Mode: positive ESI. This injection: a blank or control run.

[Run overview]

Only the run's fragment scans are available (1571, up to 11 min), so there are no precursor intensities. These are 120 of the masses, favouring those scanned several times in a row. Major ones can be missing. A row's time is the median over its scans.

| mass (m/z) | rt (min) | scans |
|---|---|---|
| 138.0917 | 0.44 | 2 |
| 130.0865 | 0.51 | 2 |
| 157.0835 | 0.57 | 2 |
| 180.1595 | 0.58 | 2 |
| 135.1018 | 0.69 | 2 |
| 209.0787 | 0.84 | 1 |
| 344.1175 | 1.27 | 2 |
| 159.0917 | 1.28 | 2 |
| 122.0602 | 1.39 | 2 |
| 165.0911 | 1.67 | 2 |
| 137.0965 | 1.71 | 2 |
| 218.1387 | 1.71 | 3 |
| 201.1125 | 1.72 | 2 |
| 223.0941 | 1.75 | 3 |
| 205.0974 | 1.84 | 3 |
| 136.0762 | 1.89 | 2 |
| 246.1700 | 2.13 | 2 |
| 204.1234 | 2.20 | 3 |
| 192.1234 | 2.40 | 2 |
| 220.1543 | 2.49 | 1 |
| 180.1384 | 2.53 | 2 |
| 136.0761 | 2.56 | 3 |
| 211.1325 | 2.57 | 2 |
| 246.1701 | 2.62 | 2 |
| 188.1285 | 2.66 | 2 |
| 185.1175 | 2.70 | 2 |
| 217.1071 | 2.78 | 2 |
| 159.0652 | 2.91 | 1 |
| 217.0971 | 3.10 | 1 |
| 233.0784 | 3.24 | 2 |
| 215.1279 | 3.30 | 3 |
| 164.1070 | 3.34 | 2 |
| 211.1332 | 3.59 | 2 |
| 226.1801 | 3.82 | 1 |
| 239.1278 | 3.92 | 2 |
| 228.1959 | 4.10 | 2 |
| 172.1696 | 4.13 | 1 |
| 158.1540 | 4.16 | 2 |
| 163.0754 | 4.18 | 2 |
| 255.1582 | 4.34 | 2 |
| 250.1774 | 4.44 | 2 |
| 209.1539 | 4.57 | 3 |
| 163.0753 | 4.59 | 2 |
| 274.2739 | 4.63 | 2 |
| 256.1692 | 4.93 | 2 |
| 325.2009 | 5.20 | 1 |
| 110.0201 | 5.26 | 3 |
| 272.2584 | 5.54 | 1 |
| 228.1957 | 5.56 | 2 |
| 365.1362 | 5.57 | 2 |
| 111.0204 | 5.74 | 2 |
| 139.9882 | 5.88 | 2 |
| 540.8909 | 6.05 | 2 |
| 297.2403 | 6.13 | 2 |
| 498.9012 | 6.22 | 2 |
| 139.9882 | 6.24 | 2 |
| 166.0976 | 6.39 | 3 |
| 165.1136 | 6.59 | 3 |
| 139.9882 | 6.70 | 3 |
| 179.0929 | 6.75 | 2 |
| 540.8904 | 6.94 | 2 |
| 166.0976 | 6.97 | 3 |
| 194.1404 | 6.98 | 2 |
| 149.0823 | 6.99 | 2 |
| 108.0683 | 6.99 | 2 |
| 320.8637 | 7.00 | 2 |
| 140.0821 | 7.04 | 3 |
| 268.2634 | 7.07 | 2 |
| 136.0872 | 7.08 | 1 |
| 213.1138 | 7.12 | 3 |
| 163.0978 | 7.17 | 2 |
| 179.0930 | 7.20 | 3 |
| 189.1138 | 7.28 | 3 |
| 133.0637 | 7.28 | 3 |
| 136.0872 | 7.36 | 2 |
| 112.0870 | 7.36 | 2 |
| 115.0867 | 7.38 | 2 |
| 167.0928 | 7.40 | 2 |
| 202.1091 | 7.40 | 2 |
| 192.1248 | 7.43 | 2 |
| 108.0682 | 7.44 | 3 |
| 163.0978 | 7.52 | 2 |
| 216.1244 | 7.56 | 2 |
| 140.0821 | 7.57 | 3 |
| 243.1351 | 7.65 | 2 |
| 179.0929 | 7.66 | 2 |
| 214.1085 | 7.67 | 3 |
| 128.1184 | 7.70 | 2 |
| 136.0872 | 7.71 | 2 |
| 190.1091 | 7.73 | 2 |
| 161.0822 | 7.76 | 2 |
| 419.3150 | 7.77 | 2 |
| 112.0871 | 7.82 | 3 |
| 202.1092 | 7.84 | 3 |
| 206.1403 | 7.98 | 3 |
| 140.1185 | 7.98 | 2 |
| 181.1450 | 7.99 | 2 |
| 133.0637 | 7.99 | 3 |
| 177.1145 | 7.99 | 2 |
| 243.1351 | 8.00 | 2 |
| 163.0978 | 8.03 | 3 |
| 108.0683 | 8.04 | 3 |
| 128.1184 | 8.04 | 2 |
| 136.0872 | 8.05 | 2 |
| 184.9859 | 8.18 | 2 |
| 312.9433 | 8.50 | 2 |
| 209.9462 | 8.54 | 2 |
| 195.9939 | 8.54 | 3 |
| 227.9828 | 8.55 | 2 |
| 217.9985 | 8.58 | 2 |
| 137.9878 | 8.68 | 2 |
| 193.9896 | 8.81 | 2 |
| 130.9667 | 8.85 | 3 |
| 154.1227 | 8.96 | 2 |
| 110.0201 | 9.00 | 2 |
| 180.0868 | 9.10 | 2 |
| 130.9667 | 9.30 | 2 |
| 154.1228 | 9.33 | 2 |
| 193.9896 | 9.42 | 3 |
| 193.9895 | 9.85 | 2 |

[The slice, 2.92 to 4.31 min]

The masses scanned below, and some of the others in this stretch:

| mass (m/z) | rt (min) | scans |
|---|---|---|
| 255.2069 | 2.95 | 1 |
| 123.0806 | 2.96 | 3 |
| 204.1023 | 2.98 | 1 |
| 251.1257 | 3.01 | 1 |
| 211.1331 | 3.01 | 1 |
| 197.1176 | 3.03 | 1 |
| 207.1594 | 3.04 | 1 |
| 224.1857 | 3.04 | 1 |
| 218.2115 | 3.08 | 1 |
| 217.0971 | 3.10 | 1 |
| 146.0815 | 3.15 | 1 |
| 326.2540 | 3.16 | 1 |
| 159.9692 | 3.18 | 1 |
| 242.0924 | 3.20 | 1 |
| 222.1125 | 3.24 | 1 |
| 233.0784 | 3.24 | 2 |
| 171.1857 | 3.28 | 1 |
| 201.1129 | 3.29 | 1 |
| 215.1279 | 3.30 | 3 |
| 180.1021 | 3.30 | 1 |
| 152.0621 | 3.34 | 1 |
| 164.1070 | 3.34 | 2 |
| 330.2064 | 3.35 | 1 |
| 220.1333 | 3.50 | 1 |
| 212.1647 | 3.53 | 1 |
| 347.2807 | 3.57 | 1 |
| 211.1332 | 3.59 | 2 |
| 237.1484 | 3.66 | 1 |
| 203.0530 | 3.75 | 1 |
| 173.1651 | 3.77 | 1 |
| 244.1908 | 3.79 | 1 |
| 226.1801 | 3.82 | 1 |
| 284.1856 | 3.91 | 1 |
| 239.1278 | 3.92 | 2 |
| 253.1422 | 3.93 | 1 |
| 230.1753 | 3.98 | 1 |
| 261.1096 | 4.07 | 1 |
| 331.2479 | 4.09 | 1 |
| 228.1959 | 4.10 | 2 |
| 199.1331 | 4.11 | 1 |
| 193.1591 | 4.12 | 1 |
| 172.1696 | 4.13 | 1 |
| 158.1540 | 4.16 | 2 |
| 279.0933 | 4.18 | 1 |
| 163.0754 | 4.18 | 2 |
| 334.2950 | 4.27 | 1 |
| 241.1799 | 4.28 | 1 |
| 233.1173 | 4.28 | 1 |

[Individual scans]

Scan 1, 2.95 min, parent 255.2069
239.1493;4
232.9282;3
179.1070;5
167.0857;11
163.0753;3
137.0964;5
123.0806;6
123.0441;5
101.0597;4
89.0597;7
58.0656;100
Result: Assigned product ions: 137.0964 C9H13O+, 123.0806 C8H11O+, 58.0656 C3H8N+. Ion formula probably C14H27N2O2+.

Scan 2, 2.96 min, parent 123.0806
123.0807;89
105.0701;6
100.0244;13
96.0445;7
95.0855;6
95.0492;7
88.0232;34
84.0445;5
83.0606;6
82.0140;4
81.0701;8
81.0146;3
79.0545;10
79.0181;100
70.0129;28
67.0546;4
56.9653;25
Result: Fragment formulas: 95.0492 C6H7O+, 81.0701 C6H9+, 79.0545 C6H7+, 79.0181 C5H3O+. Ion C8H11O+, likely [M+H]+ of C8H10O; structure open.

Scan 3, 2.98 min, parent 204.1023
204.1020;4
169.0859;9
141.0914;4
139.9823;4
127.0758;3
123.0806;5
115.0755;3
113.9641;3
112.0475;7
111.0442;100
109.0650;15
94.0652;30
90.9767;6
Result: Fragments: 111.0442 C6H7O2+, 94.0652 C6H8N+. Ion C12H14NO2+, likely [M+H]+ of C12H13NO2; structure open.
Possible structures for C12H13NO2 [M+H]+ (probability): [5-(anilinomethyl)furan-2-yl]methanol, OCc1ccc(CNc2ccccc2)o1, p=0.11; not listed, p=0.89

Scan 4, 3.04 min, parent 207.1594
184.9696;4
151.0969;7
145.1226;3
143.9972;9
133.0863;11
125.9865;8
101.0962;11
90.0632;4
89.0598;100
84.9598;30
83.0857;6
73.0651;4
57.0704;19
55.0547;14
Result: Fragments: 151.0969 C6H15O4+, 133.0863 C6H13O3+, 101.0962 C6H13O+, 89.0598 C4H9O2+, 57.0704 C4H9+, 55.0547 C4H7+. Ion formula C10H23O4+; adduct and structure open.

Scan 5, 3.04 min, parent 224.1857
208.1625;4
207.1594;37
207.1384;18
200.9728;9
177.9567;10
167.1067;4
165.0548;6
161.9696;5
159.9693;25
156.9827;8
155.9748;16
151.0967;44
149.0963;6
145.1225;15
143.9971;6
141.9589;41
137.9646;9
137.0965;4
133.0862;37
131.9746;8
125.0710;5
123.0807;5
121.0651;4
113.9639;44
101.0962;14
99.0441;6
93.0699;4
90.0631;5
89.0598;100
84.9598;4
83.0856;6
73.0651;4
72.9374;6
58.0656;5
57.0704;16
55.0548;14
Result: Fragment formulas: 207.1594 C10H23O4+, 151.0967 C6H15O4+, 89.0598 C4H9O2+. Best structure, with high confidence: Triethylene glycol monobutyl ether, CCCCOCCOCCOCCO (C10H22O4, [M+NH4]+). Likely class: Organooxygen compounds.
Possible structures for C10H22O4 [M+NH4]+ (probability): Triethylene glycol monobutyl ether, CCCCOCCOCCOCCO, p=0.96; not listed, p=0.04

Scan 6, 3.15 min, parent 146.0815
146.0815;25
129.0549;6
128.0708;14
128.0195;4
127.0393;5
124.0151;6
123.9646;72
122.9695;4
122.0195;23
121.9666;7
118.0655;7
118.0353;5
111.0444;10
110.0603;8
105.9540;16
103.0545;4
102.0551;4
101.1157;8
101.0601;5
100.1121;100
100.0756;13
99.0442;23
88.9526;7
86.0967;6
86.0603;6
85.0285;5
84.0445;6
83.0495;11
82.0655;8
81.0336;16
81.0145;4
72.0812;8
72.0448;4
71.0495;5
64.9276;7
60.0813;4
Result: Peaks explained: 128.0708 C6H10NO2+, 100.0756 C5H10NO+, 99.0442 C5H7O2+, 81.0336 C5H5O+. Ion formula probably C6H12NO3+. Much of the strong signal is not assigned to this ion.

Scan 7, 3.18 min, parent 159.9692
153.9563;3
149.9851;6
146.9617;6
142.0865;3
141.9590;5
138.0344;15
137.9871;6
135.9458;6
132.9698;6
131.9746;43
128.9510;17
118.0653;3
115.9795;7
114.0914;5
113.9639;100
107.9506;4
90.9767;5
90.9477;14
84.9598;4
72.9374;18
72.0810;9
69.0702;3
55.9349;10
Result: Reads as inorganic or metal-containing ion.

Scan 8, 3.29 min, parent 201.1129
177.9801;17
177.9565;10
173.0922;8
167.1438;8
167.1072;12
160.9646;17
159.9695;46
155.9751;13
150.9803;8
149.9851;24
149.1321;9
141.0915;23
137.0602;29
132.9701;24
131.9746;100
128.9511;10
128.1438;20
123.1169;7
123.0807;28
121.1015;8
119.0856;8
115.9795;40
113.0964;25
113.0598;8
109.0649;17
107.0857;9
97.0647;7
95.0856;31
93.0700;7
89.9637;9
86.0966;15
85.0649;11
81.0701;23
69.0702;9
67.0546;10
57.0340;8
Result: Precursor loses C2H4O2 to 141.0915. By mass alone: 141.0915 C8H13O2+, 123.0807 C8H11O+, 113.0964 C7H13O+, 95.0856 C7H11+, 81.0701 C6H9+.

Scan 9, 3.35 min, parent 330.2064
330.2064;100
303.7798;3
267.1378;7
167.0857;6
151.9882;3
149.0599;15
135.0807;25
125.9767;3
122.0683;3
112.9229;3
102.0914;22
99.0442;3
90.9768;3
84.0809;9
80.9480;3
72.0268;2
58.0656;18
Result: Assigned product ions: 135.0807 C9H11O+, 102.0914 C5H12NO+. Ion C20H28NO3+, likely [M+H]+ of C20H27NO3; structure open.
Possible structures for C20H27NO3 [M+H]+ (probability): CN(C)CC(O)COc1ccc(C(C)(C)c2ccc(O)cc2)cc1, p=0.48; COc1cccc(CCc2ccccc2OCC(O)CN(C)C)c1, p=0.20; not listed, p=0.32

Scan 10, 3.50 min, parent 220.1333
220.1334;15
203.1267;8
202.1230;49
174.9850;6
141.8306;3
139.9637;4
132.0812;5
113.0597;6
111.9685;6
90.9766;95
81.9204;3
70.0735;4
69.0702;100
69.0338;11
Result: Ion formula C13H18NO2+; adduct and structure open. A better scan would help confirm this.

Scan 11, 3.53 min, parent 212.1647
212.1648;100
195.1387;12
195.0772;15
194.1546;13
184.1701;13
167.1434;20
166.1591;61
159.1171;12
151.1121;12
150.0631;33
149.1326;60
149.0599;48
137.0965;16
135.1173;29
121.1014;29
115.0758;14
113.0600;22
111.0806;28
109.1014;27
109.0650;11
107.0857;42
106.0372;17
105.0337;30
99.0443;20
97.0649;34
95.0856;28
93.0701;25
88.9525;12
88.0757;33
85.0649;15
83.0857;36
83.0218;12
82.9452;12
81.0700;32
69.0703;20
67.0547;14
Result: Fragment formulas: 166.1591 C11H20N+, 149.1326 C11H17+, 107.0857 C8H11+, 97.0649 C6H9O+, 88.0757 C4H10NO+, 83.0857 C6H11+. Ion formula C12H22NO2+; adduct and structure open.

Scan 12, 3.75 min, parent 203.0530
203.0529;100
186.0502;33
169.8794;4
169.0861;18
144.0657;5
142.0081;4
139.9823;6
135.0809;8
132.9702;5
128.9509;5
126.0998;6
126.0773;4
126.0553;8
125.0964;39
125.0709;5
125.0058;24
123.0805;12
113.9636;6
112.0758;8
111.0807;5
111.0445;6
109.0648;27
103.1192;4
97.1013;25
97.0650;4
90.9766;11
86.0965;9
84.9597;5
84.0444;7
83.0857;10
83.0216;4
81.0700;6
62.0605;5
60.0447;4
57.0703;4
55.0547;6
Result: Precursor loses C6H6 to 125.0058. By mass alone: 126.0553 C6H8NO2+, 84.0444 C4H6NO+, 60.0447 C2H6NO+. Commonly read as 84.0444 (glutamate or glutamine fragment), though other structures fit.

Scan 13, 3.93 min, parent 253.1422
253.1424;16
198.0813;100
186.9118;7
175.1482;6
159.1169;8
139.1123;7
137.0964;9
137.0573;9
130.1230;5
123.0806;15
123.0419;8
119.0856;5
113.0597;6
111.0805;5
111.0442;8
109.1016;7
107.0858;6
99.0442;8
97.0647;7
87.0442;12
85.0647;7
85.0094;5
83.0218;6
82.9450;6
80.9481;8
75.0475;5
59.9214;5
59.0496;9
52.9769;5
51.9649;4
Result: Ion formula probably C14H21O4+. A better scan would help confirm this. Much of the strong signal is not assigned to this ion.

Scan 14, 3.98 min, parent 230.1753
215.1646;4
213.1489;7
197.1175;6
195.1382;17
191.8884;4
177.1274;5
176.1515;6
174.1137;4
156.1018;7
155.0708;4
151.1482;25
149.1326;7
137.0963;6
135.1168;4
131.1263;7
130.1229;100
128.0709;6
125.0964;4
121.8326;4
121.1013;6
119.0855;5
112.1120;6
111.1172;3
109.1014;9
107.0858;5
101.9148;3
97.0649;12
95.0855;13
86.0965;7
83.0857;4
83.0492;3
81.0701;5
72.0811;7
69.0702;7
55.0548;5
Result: Fragments: 195.1382 C12H19O2+, 151.1482 C11H19+, 130.1229 C7H16NO+, 95.0855 C7H11+. Tentatively Icaridin, CCC(C)OC(=O)N1CCCCC1CCO or a related isomer (C12H23NO3, [M+H]+).
Possible structures for C12H23NO3 [M+H]+ (probability): Icaridin, CCC(C)OC(=O)N1CCCCC1CCO, p=0.28; not listed, p=0.72

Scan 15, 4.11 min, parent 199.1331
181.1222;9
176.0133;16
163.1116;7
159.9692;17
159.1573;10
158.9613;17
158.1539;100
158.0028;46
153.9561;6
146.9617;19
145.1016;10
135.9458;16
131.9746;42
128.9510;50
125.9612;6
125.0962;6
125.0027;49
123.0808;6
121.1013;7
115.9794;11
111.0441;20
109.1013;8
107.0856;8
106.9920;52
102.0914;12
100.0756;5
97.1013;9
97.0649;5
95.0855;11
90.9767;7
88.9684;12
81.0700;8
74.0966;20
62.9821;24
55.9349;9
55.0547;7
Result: Ion formula C11H19O3+; adduct and structure open. A better scan would help confirm this. Much of the strong signal is not assigned to this ion.

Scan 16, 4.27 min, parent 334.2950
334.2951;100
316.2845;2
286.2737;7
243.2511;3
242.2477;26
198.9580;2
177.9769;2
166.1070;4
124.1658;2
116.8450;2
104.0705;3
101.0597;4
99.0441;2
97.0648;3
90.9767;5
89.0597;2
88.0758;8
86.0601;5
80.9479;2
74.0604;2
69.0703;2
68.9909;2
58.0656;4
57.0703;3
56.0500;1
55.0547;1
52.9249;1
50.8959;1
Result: Assigned ions: 286.2737 C17H36NO2+, 242.2477 C15H32NO+, 166.1070 C6H16NO4+, 88.0758 C4H10NO+, 86.0601 C4H8NO+, 58.0656 C3H8N+. Ion formula C18H40NO4+; adduct and structure open.

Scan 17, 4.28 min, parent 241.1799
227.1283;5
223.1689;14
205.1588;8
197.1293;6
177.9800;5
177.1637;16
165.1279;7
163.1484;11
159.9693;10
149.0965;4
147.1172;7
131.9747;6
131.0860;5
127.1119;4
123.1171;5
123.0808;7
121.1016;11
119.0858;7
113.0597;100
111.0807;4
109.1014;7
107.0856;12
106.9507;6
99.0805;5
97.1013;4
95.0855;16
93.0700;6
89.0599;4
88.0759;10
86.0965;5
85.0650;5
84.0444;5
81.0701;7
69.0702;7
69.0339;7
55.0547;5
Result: Fragments: 223.1689 C14H23O2+, 177.1637 C13H21+, 113.0597 C6H9O2+, 95.0855 C7H11+. Ion formula C14H25O3+; adduct and structure open.

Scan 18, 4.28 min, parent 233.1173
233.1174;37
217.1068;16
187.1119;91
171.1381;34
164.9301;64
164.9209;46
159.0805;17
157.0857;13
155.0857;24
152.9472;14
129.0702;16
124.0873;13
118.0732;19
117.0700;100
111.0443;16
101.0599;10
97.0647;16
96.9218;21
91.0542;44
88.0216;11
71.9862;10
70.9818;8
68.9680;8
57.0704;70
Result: Peaks explained: 187.1119 C13H15O+, 117.0700 C9H9+, 91.0542 C7H7+, 57.0704 C4H9+. Likely Dihydrokavain, COC1=CC(=O)OC(CCc2ccccc2)C1 (C14H16O3, [M+H]+).
Possible structures for C14H16O3 [M+H]+ (probability): Dihydrokavain, COC1=CC(=O)OC(CCc2ccccc2)C1, p=0.84; 4-hydroxy-5-methyl-2-(2-phenylethyl)-2,3-dihydropyran-6-one, CC1=C(O)CC(CCc2ccccc2)OC1=O, p=0.05; not listed, p=0.11

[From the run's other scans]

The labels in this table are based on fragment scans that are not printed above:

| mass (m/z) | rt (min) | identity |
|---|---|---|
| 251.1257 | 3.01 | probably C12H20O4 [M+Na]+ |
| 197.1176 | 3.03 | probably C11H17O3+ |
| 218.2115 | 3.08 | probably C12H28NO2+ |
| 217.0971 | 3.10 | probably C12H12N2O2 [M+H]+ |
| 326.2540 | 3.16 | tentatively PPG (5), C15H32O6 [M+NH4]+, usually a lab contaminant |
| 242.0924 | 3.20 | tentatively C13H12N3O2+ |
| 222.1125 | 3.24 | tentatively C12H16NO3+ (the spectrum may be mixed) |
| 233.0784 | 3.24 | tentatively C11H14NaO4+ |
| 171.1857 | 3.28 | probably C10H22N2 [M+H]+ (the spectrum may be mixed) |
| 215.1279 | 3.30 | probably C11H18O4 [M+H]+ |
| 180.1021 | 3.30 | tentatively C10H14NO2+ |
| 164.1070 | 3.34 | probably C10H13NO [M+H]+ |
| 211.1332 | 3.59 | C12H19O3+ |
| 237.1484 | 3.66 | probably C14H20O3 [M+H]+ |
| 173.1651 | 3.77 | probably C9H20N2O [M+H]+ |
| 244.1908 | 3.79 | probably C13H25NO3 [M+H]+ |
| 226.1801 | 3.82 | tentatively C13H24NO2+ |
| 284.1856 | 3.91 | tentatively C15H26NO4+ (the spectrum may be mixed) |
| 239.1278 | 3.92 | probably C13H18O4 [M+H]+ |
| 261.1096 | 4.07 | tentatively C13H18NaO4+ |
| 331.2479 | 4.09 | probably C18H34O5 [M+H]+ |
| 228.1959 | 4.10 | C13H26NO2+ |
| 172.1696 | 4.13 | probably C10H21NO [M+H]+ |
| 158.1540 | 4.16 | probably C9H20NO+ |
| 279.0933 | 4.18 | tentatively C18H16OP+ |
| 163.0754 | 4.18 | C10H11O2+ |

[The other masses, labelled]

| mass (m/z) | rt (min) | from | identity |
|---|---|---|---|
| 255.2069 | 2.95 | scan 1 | tentatively C14H27N2O2+ |
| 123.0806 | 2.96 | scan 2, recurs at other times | probably C8H10O [M+H]+ (perhaps background, or a peak's tail) |
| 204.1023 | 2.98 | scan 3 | probably C12H13NO2 [M+H]+ |
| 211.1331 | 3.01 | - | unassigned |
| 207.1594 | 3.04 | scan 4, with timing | probably [M+H]+ of the molecule that gives 224.1857 (Triethylene glycol monobutyl ether), usually a lab contaminant |
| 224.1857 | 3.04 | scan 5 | Triethylene glycol monobutyl ether, C10H22O4 [M+NH4]+, usually a lab contaminant |
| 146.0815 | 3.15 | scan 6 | tentatively C6H12NO3+ (the spectrum may be mixed) |
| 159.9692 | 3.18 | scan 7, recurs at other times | probably an inorganic or metal-containing ion (perhaps background, or a peak's tail) |
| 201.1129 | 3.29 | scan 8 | unassigned |
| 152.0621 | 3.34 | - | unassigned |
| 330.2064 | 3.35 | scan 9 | probably C20H27NO3 [M+H]+ |
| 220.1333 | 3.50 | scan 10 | probably C13H18NO2+ |
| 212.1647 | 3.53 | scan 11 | C12H22NO2+ |
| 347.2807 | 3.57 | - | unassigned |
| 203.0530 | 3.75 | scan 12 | unassigned |
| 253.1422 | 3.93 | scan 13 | tentatively C14H21O4+ (the spectrum may be mixed) |
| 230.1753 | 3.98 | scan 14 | tentatively Icaridin or an isomer, C12H23NO3 [M+H]+ |
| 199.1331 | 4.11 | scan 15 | probably C11H19O3+ (the spectrum may be mixed) |
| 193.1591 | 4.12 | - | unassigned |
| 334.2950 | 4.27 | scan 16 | C18H40NO4+ |
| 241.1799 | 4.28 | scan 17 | C14H25O3+ |
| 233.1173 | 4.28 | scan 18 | likely Dihydrokavain, C14H16O3 [M+H]+ |

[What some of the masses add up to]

- At 3.04 min, 2 masses probably come from one molecule, Triethylene glycol monobutyl ether (C10H22O4), usually a lab contaminant: 224.1857 [M+NH4]+ and 207.1594 [M+H]+.